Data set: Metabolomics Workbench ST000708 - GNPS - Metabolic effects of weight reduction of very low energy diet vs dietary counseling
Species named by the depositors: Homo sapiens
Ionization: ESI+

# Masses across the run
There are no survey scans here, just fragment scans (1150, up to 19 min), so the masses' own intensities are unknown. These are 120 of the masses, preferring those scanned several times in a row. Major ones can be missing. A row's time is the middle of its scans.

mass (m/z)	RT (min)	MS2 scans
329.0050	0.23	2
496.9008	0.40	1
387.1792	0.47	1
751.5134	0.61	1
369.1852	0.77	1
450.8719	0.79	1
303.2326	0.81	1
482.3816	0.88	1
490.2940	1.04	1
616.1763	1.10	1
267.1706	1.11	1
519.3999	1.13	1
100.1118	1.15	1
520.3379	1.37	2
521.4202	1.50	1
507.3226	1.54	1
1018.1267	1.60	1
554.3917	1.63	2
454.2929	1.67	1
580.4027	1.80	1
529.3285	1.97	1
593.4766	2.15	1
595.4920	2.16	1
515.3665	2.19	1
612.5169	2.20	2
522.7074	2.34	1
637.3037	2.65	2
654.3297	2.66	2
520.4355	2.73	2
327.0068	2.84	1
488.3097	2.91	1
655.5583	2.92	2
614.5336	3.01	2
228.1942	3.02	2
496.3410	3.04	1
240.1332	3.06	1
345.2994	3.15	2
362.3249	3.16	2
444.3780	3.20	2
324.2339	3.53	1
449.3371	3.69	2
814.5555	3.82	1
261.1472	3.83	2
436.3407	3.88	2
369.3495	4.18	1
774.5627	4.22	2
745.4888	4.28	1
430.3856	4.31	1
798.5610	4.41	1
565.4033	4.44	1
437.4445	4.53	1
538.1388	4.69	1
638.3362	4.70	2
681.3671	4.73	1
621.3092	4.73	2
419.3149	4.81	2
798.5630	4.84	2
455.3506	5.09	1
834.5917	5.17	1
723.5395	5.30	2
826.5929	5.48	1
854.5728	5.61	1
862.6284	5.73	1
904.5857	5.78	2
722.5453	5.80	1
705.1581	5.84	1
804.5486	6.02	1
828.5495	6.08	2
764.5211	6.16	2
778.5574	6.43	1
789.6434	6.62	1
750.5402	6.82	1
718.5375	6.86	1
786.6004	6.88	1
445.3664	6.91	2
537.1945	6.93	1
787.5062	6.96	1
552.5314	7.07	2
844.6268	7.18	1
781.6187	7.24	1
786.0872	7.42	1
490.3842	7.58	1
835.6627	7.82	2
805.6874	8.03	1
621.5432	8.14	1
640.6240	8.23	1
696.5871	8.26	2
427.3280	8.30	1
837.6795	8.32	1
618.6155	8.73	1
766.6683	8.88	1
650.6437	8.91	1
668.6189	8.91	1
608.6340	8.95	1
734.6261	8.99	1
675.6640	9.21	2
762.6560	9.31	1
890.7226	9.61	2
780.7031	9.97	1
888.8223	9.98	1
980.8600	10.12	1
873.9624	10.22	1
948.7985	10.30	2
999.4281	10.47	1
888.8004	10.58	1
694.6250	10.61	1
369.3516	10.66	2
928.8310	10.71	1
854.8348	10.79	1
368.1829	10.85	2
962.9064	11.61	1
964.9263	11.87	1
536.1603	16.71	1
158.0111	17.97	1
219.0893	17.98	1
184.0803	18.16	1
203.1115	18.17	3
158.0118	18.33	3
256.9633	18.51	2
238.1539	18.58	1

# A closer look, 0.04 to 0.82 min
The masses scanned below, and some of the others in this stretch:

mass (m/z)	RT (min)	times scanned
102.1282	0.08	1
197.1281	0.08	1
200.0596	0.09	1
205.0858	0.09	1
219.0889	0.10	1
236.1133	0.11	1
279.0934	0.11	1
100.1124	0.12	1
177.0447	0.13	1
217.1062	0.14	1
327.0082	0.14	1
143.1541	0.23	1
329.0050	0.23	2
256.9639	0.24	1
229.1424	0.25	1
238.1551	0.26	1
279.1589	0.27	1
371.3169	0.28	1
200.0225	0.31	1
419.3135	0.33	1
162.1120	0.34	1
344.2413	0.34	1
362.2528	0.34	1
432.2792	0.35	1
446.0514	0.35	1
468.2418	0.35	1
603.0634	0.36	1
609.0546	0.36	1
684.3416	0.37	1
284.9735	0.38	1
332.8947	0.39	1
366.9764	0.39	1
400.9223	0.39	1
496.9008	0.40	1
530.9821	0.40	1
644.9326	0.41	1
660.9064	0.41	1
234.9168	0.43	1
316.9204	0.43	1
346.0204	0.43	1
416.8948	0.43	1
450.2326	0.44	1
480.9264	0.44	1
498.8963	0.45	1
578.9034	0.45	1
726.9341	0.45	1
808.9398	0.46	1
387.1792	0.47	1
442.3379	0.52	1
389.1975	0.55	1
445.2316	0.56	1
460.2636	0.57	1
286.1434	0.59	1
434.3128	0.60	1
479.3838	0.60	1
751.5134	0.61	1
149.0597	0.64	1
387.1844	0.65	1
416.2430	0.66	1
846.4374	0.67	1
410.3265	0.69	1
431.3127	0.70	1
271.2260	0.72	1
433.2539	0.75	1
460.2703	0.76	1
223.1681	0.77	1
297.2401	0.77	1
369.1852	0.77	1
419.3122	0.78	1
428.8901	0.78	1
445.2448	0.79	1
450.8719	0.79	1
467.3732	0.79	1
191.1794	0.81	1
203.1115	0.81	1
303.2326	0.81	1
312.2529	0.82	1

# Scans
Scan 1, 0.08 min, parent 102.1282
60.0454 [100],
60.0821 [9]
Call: Ion formula probably C6H16N+.

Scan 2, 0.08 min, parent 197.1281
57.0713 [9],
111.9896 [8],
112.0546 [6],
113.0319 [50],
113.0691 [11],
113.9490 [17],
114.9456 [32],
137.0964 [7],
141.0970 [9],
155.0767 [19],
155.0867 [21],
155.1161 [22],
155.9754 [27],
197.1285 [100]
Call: Ion formula probably C10H17N2O2+. A better scan would help confirm this.

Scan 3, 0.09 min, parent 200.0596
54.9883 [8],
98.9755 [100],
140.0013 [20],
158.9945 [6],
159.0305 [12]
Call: Reads as calcium adduct ion (CaC7H14NO3+). Confidence 0.58.

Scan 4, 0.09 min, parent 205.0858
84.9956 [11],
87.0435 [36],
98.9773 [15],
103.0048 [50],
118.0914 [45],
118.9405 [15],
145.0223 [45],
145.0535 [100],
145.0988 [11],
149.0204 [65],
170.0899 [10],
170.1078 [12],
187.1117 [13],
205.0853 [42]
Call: Ion formula probably C12H13O3+. This spectrum alone may not be enough to confirm it. Much of the strong signal is not assigned to this ion.

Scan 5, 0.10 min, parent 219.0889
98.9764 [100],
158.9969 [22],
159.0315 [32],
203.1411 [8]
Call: Likely metal adduct ion. Confidence 0.71.

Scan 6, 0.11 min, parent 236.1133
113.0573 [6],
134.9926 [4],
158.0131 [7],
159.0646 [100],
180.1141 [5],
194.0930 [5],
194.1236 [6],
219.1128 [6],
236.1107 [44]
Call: [M+NH4]+ of C9H14O6; probably triacetin, CC(=O)OCC(COC(C)=O)OC(C)=O or a near isomer. Confidence 0.78.
Peaks:
134.9926 = C3H3O6+
159.0646 = C7H11O4+
236.1107 = precursor
Possible structures for C9H14O6 [M+NH4]+ (probability):
triacetin, CC(=O)OCC(COC(C)=O)OC(C)=O: 0.40
something else: 0.60

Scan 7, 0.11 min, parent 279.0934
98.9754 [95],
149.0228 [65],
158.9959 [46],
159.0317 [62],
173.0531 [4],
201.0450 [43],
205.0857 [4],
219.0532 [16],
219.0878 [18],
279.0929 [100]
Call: Composition C18H16OP+; not identified further. Much of the strong signal is not assigned to this ion.

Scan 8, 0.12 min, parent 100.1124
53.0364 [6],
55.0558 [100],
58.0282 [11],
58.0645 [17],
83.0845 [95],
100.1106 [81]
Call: Ion C6H14N+, likely [M+H]+ of C6H13N; structure open. Confidence 0.90. Likely class: Organonitrogen compounds.
Peaks:
58.0645 = C3H8N+
83.0845 = C6H11+
Possible structures for C6H13N [M+H]+ (probability):
Cyclohexylamine, NC1CCCCC1: 0.36
something else: 0.64

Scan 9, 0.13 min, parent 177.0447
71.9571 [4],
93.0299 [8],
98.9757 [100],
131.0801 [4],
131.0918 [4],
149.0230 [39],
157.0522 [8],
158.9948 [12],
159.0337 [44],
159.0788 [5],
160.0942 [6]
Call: Likely metal adduct ion. Confidence 0.84.

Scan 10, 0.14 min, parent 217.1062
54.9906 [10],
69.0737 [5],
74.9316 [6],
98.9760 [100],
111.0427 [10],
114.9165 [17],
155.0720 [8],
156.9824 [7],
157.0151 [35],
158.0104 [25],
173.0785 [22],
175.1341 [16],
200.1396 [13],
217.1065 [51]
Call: Ion formula probably C10H17O5+. This spectrum alone may not be enough to confirm it. Much of the strong signal is not assigned to this ion.

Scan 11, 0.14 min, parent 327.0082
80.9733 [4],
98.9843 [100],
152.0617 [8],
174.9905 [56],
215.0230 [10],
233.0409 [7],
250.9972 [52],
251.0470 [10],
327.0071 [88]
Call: Ion formula probably C9H19Cl3O4P+. A better scan would help confirm this.

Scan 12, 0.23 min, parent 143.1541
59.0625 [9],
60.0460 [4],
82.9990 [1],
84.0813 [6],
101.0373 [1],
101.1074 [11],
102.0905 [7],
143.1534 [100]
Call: Ion C8H19N2+, likely [M+H]+ of C8H18N2; structure open.

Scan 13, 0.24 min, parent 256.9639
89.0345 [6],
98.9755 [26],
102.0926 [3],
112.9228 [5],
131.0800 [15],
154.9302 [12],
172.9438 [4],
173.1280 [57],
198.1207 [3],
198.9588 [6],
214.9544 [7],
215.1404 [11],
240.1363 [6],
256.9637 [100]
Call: Likely inorganic or metal-containing ion. Confidence 0.80.

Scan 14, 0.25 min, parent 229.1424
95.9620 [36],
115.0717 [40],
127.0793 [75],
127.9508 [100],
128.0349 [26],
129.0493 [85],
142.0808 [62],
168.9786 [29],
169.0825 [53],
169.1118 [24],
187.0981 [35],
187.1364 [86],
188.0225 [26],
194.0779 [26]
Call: Unassigned.

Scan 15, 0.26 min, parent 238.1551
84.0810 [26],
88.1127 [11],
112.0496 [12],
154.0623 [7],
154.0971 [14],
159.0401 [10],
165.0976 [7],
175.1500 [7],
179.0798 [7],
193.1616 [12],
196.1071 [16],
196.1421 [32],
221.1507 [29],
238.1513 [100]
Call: Precursor loses C3H6 to 196.1071. Small ions: 112.0496 C4H6N3O+, 88.1127 C5H14N+, 84.0810 C5H10N+. Commonly read as 84.0810 (lysine or pipecolate immonium), though other structures fit.

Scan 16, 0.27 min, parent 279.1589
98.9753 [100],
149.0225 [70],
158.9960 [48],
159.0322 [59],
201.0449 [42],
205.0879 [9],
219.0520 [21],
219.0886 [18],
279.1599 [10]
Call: Reads as calcium adduct ion (CaC10H27N2O4+). Confidence 0.73.

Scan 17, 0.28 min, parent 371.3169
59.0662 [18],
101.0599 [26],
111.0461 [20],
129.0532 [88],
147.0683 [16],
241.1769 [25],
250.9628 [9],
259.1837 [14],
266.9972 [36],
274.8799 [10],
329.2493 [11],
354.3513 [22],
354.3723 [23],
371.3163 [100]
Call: Ion formula probably C22H43O4+. A better scan would help confirm this.

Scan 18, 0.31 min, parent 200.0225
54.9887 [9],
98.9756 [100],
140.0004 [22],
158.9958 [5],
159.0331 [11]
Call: Reads as calcium adduct ion (CaC6H10NO4+). Confidence 0.80.

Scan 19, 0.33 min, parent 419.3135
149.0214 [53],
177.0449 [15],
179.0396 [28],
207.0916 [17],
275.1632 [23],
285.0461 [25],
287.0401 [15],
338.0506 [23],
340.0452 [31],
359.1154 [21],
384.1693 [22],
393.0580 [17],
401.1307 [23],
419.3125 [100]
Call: Ion formula probably C26H43O4+. A better scan would help confirm this. Much of the strong signal is not assigned to this ion.

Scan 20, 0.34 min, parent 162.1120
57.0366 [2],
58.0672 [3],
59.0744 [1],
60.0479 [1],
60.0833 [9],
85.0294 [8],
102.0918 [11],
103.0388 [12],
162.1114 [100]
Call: Composition C7H16NO3+; not identified further. A better scan would help confirm this. Confidence 0.96.
Peaks:
102.0918 = C5H12NO+
103.0388 = C4H7O3+
162.1114 = precursor

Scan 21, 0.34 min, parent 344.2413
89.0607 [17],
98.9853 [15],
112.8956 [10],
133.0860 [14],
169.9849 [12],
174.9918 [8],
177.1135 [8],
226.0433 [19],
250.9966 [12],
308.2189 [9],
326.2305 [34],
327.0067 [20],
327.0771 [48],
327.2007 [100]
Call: Ion formula probably C18H34NO5+. This spectrum alone may not be enough to confirm it. Much of the strong signal is not assigned to this ion.

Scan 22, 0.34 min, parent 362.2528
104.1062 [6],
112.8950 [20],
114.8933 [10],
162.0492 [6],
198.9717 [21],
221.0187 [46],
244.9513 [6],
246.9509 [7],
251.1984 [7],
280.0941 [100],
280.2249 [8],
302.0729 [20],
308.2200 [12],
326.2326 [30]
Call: Ion formula probably C18H36NO6+. This spectrum alone may not be enough to confirm it. Much of the strong signal is not assigned to this ion.

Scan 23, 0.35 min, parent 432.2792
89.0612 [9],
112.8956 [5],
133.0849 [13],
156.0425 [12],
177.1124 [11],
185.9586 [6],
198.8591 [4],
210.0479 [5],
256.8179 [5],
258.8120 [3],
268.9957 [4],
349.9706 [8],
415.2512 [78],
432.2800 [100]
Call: Likely Nonaethylene glycol, OCCOCCOCCOCCOCCOCCOCCOCCOCCO (C18H38O10, [M+NH4]+). A better scan would help confirm this. Confidence 0.77.
Peaks:
133.0849 = C6H13O3+
177.1124 = C8H17O4+
415.2512 = C18H39O10+
432.2800 = precursor
Possible structures for C18H38O10 [M+NH4]+ (probability):
Nonaethylene glycol, OCCOCCOCCOCCOCCOCCOCCOCCOCCO: 0.77
something else: 0.23

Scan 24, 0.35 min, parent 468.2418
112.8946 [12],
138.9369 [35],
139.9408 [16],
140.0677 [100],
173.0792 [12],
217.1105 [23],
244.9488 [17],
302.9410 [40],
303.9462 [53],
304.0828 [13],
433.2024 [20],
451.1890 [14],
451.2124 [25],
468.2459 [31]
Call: Ion formula probably C20H38NO11+. A better scan would help confirm this.

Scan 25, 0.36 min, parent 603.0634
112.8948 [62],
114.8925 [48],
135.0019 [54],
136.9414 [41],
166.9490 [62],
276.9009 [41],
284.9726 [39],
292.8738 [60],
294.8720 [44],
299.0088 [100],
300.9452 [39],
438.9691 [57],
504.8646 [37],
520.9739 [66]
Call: Likely inorganic or metal-containing ion. Confidence 0.65.

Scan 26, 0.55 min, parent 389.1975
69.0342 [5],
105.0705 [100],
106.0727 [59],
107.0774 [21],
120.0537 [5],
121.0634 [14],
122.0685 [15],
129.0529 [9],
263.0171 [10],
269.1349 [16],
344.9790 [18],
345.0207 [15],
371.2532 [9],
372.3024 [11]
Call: Small ions: 105.0705 C8H9+, 69.0342 C4H5O+.

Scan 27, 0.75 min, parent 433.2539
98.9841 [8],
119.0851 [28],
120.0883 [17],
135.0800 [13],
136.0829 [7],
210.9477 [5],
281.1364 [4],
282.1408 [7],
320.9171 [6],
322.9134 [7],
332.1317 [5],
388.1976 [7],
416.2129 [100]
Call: Tentative formulas, best first: C20H37N2O8+, score 0.16. Small ions: 119.0851 C9H11+.

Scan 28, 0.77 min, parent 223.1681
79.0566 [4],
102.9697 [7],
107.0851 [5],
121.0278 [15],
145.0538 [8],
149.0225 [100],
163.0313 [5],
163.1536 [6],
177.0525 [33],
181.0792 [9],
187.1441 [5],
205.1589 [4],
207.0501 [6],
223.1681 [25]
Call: Ion formula probably C14H23O2+. This spectrum alone may not be enough to confirm it. Much of the strong signal is not assigned to this ion.

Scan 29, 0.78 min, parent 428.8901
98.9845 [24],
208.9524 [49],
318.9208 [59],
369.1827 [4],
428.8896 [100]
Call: Ion C9H16Cl6O4P+, likely [M+H]+ of C9H15Cl6O4P; structure open. Confidence 1.00. Likely class: Organic phosphoric acids and derivatives.
Peaks:
208.9524 = C3H8Cl2O4P+
428.8896 = precursor
Possible structures for C9H15Cl6O4P [M+H]+ (probability):
Tris(1,3-dichloro-2-propyl) phosphate, O=P(OC(CCl)CCl)(OC(CCl)CCl)OC(CCl)CCl: 0.11
something else: 0.89

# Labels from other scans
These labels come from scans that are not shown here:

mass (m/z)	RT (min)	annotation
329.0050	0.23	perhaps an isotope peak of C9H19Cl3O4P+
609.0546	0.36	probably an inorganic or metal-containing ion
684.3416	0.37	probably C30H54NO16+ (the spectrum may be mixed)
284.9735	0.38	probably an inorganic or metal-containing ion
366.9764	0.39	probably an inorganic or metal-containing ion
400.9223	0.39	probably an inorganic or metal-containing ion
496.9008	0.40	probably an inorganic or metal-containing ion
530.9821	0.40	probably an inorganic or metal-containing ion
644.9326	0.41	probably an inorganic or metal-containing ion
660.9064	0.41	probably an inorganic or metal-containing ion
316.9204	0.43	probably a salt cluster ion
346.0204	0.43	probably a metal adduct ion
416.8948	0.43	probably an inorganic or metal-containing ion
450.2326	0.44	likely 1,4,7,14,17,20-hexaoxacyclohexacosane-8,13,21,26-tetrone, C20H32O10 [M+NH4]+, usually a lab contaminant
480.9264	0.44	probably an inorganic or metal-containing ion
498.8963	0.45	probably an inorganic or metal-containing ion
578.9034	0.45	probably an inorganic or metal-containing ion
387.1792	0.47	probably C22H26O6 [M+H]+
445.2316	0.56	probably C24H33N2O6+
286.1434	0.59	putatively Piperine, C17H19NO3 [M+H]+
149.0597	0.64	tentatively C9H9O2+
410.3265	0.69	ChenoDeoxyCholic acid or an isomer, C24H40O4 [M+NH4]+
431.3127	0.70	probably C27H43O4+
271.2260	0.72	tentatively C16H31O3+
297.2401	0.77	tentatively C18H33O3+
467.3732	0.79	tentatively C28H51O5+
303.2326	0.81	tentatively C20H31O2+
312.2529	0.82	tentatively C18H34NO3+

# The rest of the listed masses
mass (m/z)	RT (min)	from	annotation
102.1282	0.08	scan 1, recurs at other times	tentatively C6H16N+ (perhaps background, or a peak's tail)
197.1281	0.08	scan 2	tentatively C10H17N2O2+
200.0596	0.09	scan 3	probably a calcium adduct ion
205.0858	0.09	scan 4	tentatively C12H13O3+ (the spectrum may be mixed)
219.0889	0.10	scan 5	probably a metal adduct ion
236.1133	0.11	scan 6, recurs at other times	likely triacetin or an isomer, C9H14O6 [M+NH4]+ (perhaps background, or a peak's tail)
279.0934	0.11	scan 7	probably C18H16OP+ (the spectrum may be mixed)
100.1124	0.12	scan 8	probably C6H13N [M+H]+
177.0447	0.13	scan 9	probably a metal adduct ion
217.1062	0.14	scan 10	tentatively C10H17O5+ (the spectrum may be mixed)
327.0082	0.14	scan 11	tentatively C9H19Cl3O4P+
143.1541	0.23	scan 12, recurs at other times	probably C8H18N2 [M+H]+ (perhaps background, or a peak's tail)
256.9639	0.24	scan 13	probably an inorganic or metal-containing ion
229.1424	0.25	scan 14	unknown
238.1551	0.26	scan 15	unknown
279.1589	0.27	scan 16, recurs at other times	probably a calcium adduct ion (perhaps background, or a peak's tail)
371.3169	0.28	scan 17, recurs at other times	tentatively C22H43O4+ (perhaps background, or a peak's tail)
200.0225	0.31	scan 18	probably a calcium adduct ion
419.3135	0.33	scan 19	tentatively C26H43O4+ (the spectrum may be mixed)
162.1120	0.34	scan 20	probably C7H16NO3+
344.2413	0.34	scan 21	tentatively C18H34NO5+ (the spectrum may be mixed)
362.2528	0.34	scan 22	tentatively C18H36NO6+ (the spectrum may be mixed)
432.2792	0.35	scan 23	likely Nonaethylene glycol, C18H38O10 [M+NH4]+, usually a lab contaminant
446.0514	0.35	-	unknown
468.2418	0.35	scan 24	tentatively C20H38NO11+
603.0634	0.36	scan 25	probably an inorganic or metal-containing ion
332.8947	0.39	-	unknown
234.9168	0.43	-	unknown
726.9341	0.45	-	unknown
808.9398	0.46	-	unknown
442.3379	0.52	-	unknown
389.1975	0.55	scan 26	unknown
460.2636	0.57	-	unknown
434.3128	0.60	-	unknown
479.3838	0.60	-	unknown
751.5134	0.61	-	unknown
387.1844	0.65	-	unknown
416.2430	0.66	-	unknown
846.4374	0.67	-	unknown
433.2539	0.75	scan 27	unknown
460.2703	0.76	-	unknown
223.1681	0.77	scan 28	tentatively C14H23O2+ (the spectrum may be mixed)
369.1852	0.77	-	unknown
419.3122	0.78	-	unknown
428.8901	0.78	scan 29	probably C9H15Cl6O4P [M+H]+
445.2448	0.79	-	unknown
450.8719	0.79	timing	probably [M+Na]+ of the molecule that gives 428.8901 (C9H15Cl6O4P)
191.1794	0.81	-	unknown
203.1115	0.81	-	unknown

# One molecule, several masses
- At 0.78 min, 2 masses probably come from one molecule, C9H15Cl6O4P: 428.8901 [M+H]+ and 450.8719 [M+Na]+.